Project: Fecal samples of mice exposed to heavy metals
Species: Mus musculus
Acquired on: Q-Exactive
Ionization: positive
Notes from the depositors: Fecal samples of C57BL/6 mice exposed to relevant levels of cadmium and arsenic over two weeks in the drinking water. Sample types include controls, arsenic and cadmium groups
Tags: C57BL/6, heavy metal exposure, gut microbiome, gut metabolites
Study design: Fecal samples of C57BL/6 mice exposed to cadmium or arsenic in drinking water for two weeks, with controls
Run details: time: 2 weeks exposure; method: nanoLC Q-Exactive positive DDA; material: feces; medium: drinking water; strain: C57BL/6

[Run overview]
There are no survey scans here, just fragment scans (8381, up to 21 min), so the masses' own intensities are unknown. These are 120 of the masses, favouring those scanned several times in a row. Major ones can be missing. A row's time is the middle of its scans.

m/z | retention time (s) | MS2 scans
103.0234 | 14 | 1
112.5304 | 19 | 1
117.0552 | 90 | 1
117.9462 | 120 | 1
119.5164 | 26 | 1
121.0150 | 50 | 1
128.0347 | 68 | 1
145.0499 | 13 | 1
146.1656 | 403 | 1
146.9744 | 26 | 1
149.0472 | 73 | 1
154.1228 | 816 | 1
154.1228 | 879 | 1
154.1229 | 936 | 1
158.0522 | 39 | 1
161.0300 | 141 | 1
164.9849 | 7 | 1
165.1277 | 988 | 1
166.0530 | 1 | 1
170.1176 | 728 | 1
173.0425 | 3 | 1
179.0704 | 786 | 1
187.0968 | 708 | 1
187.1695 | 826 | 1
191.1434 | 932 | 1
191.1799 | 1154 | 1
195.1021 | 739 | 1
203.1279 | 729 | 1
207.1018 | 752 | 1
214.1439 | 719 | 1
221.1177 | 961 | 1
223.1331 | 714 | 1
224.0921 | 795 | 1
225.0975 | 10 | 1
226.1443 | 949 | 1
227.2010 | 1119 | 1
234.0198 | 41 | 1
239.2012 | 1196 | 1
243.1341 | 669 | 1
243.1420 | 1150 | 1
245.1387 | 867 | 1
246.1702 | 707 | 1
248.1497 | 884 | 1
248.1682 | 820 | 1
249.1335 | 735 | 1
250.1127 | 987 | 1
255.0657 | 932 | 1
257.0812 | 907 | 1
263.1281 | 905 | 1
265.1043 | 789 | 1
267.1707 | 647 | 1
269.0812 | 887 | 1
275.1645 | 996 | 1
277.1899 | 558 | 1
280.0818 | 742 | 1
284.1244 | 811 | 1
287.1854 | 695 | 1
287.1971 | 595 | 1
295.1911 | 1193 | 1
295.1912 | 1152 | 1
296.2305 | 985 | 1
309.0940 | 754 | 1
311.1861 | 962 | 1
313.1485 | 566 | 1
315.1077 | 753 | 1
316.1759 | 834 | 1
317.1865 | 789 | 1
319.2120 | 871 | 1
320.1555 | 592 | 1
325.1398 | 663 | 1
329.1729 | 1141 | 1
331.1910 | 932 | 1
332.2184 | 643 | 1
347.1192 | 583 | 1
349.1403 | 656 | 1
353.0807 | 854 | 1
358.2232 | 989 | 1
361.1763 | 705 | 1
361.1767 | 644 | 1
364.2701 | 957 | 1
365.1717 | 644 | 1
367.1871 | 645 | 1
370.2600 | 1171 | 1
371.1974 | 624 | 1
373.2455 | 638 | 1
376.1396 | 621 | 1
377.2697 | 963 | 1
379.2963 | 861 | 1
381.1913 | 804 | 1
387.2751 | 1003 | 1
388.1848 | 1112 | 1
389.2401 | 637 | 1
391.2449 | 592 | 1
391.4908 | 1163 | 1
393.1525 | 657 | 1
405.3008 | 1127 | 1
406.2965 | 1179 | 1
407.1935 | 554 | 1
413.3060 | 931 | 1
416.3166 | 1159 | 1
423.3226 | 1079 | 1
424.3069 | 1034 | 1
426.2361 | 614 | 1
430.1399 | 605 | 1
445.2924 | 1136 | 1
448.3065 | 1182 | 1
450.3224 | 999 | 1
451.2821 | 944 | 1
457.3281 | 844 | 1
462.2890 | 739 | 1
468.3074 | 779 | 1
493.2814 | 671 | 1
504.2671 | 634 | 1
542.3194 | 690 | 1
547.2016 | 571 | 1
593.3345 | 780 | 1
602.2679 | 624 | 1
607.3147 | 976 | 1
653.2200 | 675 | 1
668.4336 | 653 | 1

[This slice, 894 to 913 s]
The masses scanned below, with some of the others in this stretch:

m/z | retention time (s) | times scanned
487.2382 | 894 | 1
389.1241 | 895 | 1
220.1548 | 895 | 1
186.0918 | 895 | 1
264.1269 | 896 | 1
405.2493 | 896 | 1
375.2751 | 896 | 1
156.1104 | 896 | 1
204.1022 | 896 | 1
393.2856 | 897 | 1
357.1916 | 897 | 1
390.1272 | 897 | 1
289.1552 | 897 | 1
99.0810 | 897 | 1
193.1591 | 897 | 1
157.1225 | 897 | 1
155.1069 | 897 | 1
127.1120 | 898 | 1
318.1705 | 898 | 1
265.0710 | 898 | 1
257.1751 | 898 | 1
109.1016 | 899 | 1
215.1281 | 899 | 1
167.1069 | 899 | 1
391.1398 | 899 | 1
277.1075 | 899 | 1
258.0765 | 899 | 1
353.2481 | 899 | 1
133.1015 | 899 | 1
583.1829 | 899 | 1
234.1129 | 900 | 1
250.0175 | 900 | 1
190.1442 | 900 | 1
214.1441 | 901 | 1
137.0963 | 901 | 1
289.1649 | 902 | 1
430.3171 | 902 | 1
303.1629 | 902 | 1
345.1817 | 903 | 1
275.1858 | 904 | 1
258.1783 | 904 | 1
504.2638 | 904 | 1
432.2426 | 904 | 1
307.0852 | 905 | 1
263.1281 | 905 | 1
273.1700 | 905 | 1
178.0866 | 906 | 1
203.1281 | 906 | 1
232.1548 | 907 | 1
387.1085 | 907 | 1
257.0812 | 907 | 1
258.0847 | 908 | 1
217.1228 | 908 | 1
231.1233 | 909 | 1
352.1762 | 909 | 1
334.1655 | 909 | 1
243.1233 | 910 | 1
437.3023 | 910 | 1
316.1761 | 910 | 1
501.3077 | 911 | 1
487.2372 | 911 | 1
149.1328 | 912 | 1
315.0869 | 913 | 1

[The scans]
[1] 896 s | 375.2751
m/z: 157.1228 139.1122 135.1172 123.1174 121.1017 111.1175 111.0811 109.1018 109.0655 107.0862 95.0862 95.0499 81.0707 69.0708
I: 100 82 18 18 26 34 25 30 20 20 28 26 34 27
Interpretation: The ion is C20H39O6+. Another ion of the same compound would help confirm this. Estimated probability 0.95.
Peaks: 69.0708 C5H9+; 81.0707 C6H9+; 95.0499 C6H7O+; 95.0862 C7H11+; 107.0862 C8H11+; 109.0655 C7H9O+; 109.1018 C8H13+; 111.0811 C7H11O+; 111.1175 C8H15+; 121.1017 C9H13+; 123.1174 C9H15+; 135.1172 C10H15+; 139.1122 C9H15O+; 157.1228 C9H17O2+

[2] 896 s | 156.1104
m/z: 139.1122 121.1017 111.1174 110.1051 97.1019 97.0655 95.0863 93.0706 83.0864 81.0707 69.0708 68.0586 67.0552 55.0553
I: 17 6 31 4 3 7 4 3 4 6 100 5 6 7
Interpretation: Ion C9H15O2+, likely [M+H]+ of C9H14O2; structure open. What was isolated is the M+1 isotope of that ion. Estimated probability 0.72.

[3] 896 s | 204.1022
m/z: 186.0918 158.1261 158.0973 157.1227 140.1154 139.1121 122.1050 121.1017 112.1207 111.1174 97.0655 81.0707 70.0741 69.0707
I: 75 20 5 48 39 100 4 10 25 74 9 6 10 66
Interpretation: Ion C12H14NO2+, likely [M+H]+ of C12H13NO2; structure open. Much of the strong signal is not assigned to this ion.

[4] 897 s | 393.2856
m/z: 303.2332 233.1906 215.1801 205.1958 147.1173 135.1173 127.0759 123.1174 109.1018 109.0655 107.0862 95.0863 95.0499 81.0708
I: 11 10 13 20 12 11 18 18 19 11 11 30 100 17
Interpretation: Best ion formula, uncertain: C20H41O7+. Another ion of the same compound would help confirm this. Estimated probability 0.65.
Peaks: 81.0708 C6H9+; 95.0499 C6H7O+; 95.0863 C7H11+; 107.0862 C8H11+; 109.0655 C7H9O+; 109.1018 C8H13+; 123.1174 C9H15+; 127.0759 C7H11O2+; 135.1173 C10H15+; 147.1173 C11H15+; 205.1958 C15H25+; 215.1801 C16H23+; 303.2332 C20H31O2+

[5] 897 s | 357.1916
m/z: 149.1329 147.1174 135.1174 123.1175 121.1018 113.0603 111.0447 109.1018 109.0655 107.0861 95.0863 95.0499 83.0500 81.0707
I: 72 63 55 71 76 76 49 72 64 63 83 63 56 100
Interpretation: Best ion formula, uncertain: C18H29O7+. The call may need more than this one scan. Estimated probability 0.66.
Peaks: 81.0707 C6H9+; 83.0500 C5H7O+; 95.0499 C6H7O+; 95.0863 C7H11+; 107.0861 C8H11+; 109.0655 C7H9O+; 109.1018 C8H13+; 111.0447 C6H7O2+; 113.0603 C6H9O2+; 121.1018 C9H13+; 123.1175 C9H15+; 135.1174 C10H15+; 147.1174 C11H15+; 149.1329 C11H17+

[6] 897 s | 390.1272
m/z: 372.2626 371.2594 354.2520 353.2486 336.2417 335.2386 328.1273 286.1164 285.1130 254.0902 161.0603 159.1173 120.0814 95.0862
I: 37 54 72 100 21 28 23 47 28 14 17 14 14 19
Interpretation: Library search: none. Formula: undetermined. Small ions: 159.1173 C12H15+, 120.0814 C8H10N+, 95.0862 C7H11+.

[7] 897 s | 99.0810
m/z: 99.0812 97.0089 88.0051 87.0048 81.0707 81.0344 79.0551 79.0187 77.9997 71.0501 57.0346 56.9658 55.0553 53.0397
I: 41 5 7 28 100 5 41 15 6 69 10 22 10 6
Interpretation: The ion is C6H11O+. Estimated probability 0.92.
Peaks: 53.0397 C4H5+ loss of C2H6O; 55.0553 C4H7+ loss of C2H4O; 57.0346 C3H5O+ loss of C3H6; 71.0501 C4H7O+ loss of C2H4; 81.0707 C6H9+ loss of H2O; 99.0812 C6H11O+ precursor

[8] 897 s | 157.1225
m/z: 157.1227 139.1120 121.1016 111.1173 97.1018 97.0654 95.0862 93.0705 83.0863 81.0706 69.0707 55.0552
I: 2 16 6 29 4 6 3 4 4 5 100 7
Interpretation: The ion is C9H17O2+. Estimated probability 1.00. Likely class: Lactones.
Peaks: 55.0552 C4H7+; 69.0707 C5H9+ loss of C4H8O2; 81.0706 C6H9+ loss of C3H8O2; 97.0654 C6H9O+ loss of C3H8O; 111.1173 C8H15+ loss of CH2O2; 121.1016 C9H13+ loss of 2 H2O; 139.1120 C9H15O+ loss of H2O; 157.1227 C9H17O2+ precursor

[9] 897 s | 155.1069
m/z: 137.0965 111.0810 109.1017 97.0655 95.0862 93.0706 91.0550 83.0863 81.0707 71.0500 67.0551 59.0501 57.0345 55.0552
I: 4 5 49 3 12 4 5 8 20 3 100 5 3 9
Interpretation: The ion is C9H15O2+. Estimated probability 1.00.
Peaks: 55.0552 C4H7+; 59.0501 C3H7O+ loss of C6H8O; 67.0551 C5H7+ loss of C4H8O2; 81.0707 C6H9+ loss of C3H6O2; 83.0863 C6H11+ loss of C3H4O2; 91.0550 C7H7+; 95.0862 C7H11+ loss of C2H4O2; 109.1017 C8H13+ loss of CH2O2; 111.0810 C7H11O+ loss of C2H4O

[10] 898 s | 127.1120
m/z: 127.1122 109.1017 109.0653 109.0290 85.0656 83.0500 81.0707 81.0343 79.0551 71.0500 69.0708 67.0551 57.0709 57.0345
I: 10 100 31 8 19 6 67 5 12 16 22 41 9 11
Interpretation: The ion is C8H15O+. Estimated probability 1.00.
Peaks: 57.0345 C3H5O+ loss of C5H10; 57.0709 C4H9+ loss of C4H6O; 67.0551 C5H7+ loss of C3H8O; 69.0708 C5H9+ loss of C3H6O; 71.0500 C4H7O+ loss of C4H8; 79.0551 C6H7+; 81.0707 C6H9+ loss of C2H6O; 83.0500 C5H7O+ loss of C3H8; 85.0656 C5H9O+ loss of C3H6; 109.1017 C8H13+ loss of H2O; 127.1122 C8H15O+ precursor

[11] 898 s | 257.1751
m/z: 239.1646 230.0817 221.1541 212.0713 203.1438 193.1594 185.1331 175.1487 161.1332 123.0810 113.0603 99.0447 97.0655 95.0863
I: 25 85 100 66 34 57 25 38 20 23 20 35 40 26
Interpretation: Ion C14H25O4+, likely [M+H]+ of C14H24O4; structure open. Estimated probability 0.92.
Peaks: 95.0863 C7H11+; 97.0655 C6H9O+; 99.0447 C5H7O2+; 113.0603 C6H9O2+; 123.0810 C8H11O+; 161.1332 C12H17+; 175.1487 C13H19+; 185.1331 C14H17+; 193.1594 C13H21O+ loss of CH2O2 + H2O; 203.1438 C14H19O+ loss of 3 H2O; 221.1541 C14H21O2+ loss of 2 H2O; 239.1646 C14H23O3+ loss of H2O

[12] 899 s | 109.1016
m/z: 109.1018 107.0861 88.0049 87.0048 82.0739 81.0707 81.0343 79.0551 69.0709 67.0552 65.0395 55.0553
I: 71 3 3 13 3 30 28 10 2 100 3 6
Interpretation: The ion is C8H13+. Estimated probability 0.97.
Peaks: 55.0553 C4H7+ loss of C4H6; 67.0552 C5H7+ loss of C3H6; 79.0551 C6H7+ loss of C2H6; 81.0707 C6H9+ loss of C2H4; 109.1018 C8H13+ precursor

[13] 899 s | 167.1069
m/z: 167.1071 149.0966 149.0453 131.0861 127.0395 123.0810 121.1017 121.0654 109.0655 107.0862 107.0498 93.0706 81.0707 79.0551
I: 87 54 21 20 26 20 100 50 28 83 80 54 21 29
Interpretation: The ion is C10H15O2+. Possibly formed in the source. Estimated probability 1.00.
Peaks: 79.0551 C6H7+ loss of C4H8O2; 81.0707 C6H9+ loss of C4H6O2; 93.0706 C7H9+ loss of C3H6O2; 107.0498 C7H7O+ loss of C3H8O; 107.0862 C8H11+ loss of C2H4O2; 109.0655 C7H9O+ loss of C3H6O; 121.0654 C8H9O+ loss of C2H6O; 121.1017 C9H13+ loss of CH2O2; 123.0810 C8H11O+ loss of C2H4O; 131.0861 C10H11+ loss of 2 H2O; 149.0966 C10H13O+ loss of H2O; 167.1071 C10H15O2+ precursor

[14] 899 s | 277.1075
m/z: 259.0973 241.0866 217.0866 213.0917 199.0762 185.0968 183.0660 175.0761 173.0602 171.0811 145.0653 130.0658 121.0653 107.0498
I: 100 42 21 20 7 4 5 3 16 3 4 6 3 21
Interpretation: Ion C15H17O5+, likely [M+H]+ of C15H16O5; structure open. Estimated probability 0.93.
Peaks: 107.0498 C7H7O+; 145.0653 C10H9O+; 173.0602 C11H9O2+; 183.0660 C9H11O4+ loss of C6H6O; 199.0762 C13H11O2+ loss of C2H6O3; 213.0917 C14H13O2+ loss of CH2O2 + H2O; 217.0866 C13H13O3+ loss of C2H4O2; 241.0866 C15H13O3+ loss of 2 H2O; 259.0973 C15H15O4+ loss of H2O

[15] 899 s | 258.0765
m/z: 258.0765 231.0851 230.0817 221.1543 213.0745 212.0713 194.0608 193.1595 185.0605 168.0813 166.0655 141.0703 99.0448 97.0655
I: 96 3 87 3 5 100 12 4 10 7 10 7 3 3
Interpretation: Ion C14H12NO4+, likely [M+H]+ of C14H11NO4; structure open. Estimated probability 0.98.
Peaks: 141.0703 C11H9+; 166.0655 C12H8N+ loss of C2H4O4; 168.0813 C12H10N+ loss of C2H2O4; 185.0605 C12H9O2+ loss of C2H3NO2; 194.0608 C13H8NO+ loss of CH2O2 + H2O; 212.0713 C13H10NO2+ loss of CH2O2; 230.0817 C13H12NO3+ loss of CO; 258.0765 C14H12NO4+ precursor

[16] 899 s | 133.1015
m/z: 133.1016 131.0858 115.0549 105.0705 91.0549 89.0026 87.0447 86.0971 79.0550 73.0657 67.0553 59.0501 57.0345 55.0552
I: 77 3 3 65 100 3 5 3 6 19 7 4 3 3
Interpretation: The ion is C10H13+. Estimated probability 1.00.
Peaks: 67.0553 C5H7+ loss of C5H6; 79.0550 C6H7+ loss of C4H6; 91.0549 C7H7+ loss of C3H6; 105.0705 C8H9+ loss of C2H4; 133.1016 C10H13+ precursor

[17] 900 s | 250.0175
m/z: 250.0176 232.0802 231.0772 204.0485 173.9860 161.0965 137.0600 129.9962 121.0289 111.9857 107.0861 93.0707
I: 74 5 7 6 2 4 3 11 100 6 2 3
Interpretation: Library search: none. Ranked ion formulas (unconfirmed): C11H8NO4S+ 0.53. Top candidate: [M+H]+ of C11H7NO4S. Assuming C11H8NO4S+: peaks explained: 129.9962 C4H4NO2S+, 121.0289 C7H5O2+, 111.9857 C4H2NOS+.

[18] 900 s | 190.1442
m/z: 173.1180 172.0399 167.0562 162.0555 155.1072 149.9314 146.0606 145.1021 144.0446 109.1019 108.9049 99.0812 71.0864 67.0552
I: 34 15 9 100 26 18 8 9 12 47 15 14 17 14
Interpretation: Ion C9H20NO3+, likely [M+NH4]+ of C9H16O3; structure open.

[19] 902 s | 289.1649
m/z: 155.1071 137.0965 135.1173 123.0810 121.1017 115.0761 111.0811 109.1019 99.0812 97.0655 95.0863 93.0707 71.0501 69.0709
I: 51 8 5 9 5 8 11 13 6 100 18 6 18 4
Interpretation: Best ion formula, uncertain: C14H25O6+. Estimated probability 0.86.
Peaks: 69.0709 C5H9+; 71.0501 C4H7O+; 93.0707 C7H9+; 95.0863 C7H11+; 97.0655 C6H9O+; 99.0812 C6H11O+; 109.1019 C8H13+; 111.0811 C7H11O+; 115.0761 C6H11O2+; 121.1017 C9H13+; 123.0810 C8H11O+; 135.1173 C10H15+; 137.0965 C9H13O+; 155.1071 C9H15O2+

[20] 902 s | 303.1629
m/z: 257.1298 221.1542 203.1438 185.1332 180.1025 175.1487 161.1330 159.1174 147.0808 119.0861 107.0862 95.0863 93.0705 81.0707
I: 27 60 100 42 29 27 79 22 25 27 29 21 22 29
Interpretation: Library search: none. Ranked ion formulas (unconfirmed): C15H27O4S+ 0.90. Top candidate: [M+H]+ of C15H26O4S. Assuming C15H27O4S+: peaks explained: 221.1542 C14H21O2+, 203.1438 C14H19O+, 185.1332 C14H17+, 175.1487 C13H19+, 161.1330 C12H17+, 159.1174 C12H15+, 147.0808 C10H11O+, 119.0861 C9H11+, 107.0862 C8H11+, 95.0863 C7H11+, 93.0705 C7H9+, 81.0707 C6H9+.

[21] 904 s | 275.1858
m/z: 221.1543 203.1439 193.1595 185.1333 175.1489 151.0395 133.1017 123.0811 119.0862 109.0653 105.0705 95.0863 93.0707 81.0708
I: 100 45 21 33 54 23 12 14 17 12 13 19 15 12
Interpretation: Tentatively 7-hydroxytetradecanedioic acid, O=C(O)CCCCCCC(O)CCCCCC(=O)O or a related isomer (C14H26O5, [M+H]+). Estimated probability 0.51.
Chance of each structure for C14H26O5 [M+H]+: 7-hydroxytetradecanedioic acid, O=C(O)CCCCCCC(O)CCCCCC(=O)O: 0.10; 3-hydroxytetradecanedioic acid, O=C(O)CCCCCCCCCCC(O)CC(=O)O: 0.06; 5-hydroxytetradecanedioic acid, O=C(O)CCCCCCCCC(O)CCCC(=O)O: 0.05; other: 0.79
Peaks: 81.0708 C6H9+; 93.0707 C7H9+; 95.0863 C7H11+; 105.0705 C8H9+; 109.0653 C7H9O+; 119.0862 C9H11+; 123.0811 C8H11O+; 133.1017 C10H13+; 175.1489 C13H19+; 185.1333 C14H17+; 193.1595 C13H21O+; 203.1439 C14H19O+; 221.1543 C14H21O2+ loss of 3 H2O

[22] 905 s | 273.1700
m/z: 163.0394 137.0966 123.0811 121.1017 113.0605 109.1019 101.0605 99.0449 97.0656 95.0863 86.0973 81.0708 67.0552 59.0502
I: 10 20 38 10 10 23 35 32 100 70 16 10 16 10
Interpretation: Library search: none. Formula: undetermined. Small ions: 137.0966 C9H13O+, 123.0811 C8H11O+, 121.1017 C9H13+, 113.0605 C6H9O2+, 109.1019 C8H13+, 101.0605 C5H9O2+, 99.0449 C5H7O2+, 97.0656 C6H9O+, 95.0863 C7H11+, 86.0973 C5H12N+, 81.0708 C6H9+, 67.0552 C5H7+. Commonly read as 86.0973 (leucine or isoleucine immonium), though other structures fit.

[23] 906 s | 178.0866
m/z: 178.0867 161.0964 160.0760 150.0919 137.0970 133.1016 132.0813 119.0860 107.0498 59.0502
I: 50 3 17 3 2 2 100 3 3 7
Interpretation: Ion C10H12NO2+, likely [M+H]+ of C10H11NO2; structure open. Estimated probability 0.89.
Chance of each structure for C10H11NO2 [M+H]+: 1,2,3,4-Tetrahydroisoquinoline-3-carboxylic acid, O=C(O)C1Cc2ccccc2CN1: 0.11; O=C(O)C1NCCc2ccccc21: 0.03; other: 0.86
Peaks: 59.0502 C3H7O+; 132.0813 C9H10N+ loss of CH2O2; 160.0760 C10H10NO+ loss of H2O; 178.0867 C10H12NO2+ precursor

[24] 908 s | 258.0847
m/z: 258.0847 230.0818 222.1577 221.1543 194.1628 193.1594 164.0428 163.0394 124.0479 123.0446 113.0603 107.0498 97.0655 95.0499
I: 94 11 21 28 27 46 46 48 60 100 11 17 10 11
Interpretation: The ion is C15H13O4+. What was isolated is the M+1 isotope of that ion.

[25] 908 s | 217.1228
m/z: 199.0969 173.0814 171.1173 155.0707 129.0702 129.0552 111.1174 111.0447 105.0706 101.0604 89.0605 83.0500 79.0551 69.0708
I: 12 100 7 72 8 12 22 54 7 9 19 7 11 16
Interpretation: The ion is C14H17O2+.

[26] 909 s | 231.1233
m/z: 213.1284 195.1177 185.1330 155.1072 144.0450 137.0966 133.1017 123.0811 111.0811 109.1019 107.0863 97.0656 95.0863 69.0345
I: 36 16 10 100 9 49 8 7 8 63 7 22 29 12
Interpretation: Best ion formula, uncertain: C11H19O5+. Estimated probability 0.63.
Peaks: 69.0345 C4H5O+; 95.0863 C7H11+; 97.0656 C6H9O+; 107.0863 C8H11+; 109.1019 C8H13+; 111.0811 C7H11O+; 123.0811 C8H11O+; 133.1017 C10H13+; 137.0966 C9H13O+ loss of C2H6O4; 155.1072 C9H15O2+ loss of C2H4O3

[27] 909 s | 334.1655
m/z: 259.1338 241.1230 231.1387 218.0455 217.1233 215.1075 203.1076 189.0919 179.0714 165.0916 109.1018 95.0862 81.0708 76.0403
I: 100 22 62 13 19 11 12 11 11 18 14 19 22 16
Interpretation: Ion C18H24NO5+, likely [M+H]+ of C18H23NO5; structure open. Estimated probability 0.74.
Peaks: 76.0403 C2H6NO2+; 81.0708 C6H9+; 95.0862 C7H11+; 109.1018 C8H13+; 165.0916 C10H13O2+; 179.0714 C10H11O3+; 189.0919 C12H13O2+; 203.1076 C13H15O2+; 215.1075 C14H15O2+; 217.1233 C14H17O2+; 218.0455 C11H8NO4+; 231.1387 C15H19O2+; 241.1230 C16H17O2+ loss of C2H7NO3; 259.1338 C16H19O3+ loss of C2H5NO2

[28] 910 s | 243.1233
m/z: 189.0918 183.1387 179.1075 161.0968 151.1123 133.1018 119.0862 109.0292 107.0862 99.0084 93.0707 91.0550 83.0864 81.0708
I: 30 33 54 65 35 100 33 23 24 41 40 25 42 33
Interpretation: Tentatively the lipid FA 12:3;O3 (C12H18O5, [M+H]+). Estimated probability 0.54.
Peaks: 81.0708 C6H9+; 83.0864 C6H11+; 91.0550 C7H7+; 93.0707 C7H9+; 99.0084 C4H3O3+; 107.0862 C8H11+; 109.0292 C6H5O2+; 119.0862 C9H11+; 133.1018 C10H13+; 151.1123 C10H15O+ loss of C2H4O4; 161.0968 C11H13O+; 179.1075 C11H15O2+ loss of CH2O2 + H2O; 189.0918 C12H13O2+ loss of 3 H2O

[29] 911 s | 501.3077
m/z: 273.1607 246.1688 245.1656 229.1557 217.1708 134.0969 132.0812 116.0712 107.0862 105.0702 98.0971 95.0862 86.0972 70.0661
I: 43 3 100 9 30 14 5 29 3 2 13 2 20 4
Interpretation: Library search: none. Ranked ion formulas (unconfirmed): C27H41N4O5+ 0.14. Small ions: 134.0969 C9H12N+, 116.0712 C5H10NO2+, 98.0971 C6H12N+, 86.0972 C5H12N+. Commonly read as 86.0972 (leucine or isoleucine immonium), though other structures fit.

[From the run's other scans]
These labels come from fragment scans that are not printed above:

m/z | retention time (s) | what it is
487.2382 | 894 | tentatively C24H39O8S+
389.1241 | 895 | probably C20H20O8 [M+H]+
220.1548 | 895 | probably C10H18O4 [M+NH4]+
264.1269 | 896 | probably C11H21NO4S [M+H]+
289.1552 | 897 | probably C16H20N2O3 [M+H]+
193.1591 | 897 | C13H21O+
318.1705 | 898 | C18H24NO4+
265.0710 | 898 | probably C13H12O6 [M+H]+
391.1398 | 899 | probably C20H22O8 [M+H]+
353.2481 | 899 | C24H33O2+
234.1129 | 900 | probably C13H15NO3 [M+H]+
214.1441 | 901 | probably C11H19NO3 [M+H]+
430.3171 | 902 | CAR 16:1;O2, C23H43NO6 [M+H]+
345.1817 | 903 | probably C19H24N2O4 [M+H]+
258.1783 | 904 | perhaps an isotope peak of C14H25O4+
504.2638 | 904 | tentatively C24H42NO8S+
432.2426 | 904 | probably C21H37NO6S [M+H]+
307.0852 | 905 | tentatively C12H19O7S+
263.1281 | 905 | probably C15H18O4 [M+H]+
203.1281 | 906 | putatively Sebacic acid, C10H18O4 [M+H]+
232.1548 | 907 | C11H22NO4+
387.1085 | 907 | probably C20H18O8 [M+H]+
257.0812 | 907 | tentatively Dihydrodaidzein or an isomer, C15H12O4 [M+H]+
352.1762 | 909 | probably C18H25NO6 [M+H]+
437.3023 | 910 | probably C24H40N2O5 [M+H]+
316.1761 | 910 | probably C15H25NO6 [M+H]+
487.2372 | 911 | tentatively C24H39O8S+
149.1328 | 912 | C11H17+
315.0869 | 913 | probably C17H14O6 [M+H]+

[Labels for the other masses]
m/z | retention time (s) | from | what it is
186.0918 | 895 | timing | probably [M+H-H2O]+ of the molecule that gives 204.1022 (C12H13NO2)
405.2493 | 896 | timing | probably [2M+H]+ of the molecule that gives 220.1548 (C10H18O4)
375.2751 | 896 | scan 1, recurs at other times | probably C20H39O6+ (perhaps background, or a peak's tail)
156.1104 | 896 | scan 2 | perhaps an isotope peak of C9H15O2+
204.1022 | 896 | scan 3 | probably C12H13NO2 [M+H]+ (the spectrum may be mixed)
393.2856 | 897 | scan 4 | tentatively C20H41O7+
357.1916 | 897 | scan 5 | tentatively C18H29O7+
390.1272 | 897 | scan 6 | unlabelled
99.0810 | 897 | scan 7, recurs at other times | C6H11O+ (perhaps background, or a peak's tail)
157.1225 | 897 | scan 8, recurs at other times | C9H17O2+ (perhaps background, or a peak's tail)
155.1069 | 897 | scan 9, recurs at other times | C9H15O2+ (perhaps background, or a peak's tail)
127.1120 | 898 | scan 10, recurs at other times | C8H15O+ (perhaps background, or a peak's tail)
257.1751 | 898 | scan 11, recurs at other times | probably C14H24O4 [M+H]+ (perhaps background, or a peak's tail)
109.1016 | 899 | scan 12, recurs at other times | C8H13+ (perhaps background, or a peak's tail)
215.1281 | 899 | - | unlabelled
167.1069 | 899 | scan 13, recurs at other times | C10H15O2+ (perhaps background, or a peak's tail)
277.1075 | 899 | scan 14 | probably C15H16O5 [M+H]+
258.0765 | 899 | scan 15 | probably C14H11NO4 [M+H]+
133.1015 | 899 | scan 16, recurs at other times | C10H13+ (perhaps background, or a peak's tail)
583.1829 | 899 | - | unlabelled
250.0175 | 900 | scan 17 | unlabelled
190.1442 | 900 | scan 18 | probably C9H16O3 [M+NH4]+
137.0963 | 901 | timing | probably [M+H-2H2O]+ of the molecule that gives 190.1442 (C9H16O3)
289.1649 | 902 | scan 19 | tentatively C14H25O6+
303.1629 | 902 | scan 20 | unlabelled
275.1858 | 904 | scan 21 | tentatively 7-hydroxytetradecanedioic acid or an isomer, C14H26O5 [M+H]+
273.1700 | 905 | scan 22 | unlabelled
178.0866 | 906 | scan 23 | probably C10H11NO2 [M+H]+
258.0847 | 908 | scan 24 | perhaps an isotope peak of C15H13O4+
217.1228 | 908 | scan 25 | probably C14H17O2+
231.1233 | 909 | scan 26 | tentatively C11H19O5+
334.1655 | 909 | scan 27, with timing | probably [M+H-H2O]+ of the molecule that gives 352.1762 (C18H25NO6)
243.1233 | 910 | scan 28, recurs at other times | tentatively FA 12:3;O3, C12H18O5 [M+H]+ (perhaps background, or a peak's tail)
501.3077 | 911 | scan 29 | unlabelled

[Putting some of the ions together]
- At 895 s, 2 masses probably come from one molecule, C10H18O4: 220.1548 [M+NH4]+ and 405.2493 [2M+H]+.
- At 896 s, 2 masses probably come from one molecule, C12H13NO2: 204.1022 [M+H]+ and 186.0918 [M+H-H2O]+.
- At 900 s, 2 masses probably come from one molecule, C9H16O3: 190.1442 [M+NH4]+ and 137.0963 [M+H-2H2O]+.
- At 909 s, 2 masses probably come from one molecule, C18H25NO6: 352.1762 [M+H]+ and 334.1655 [M+H-H2O]+.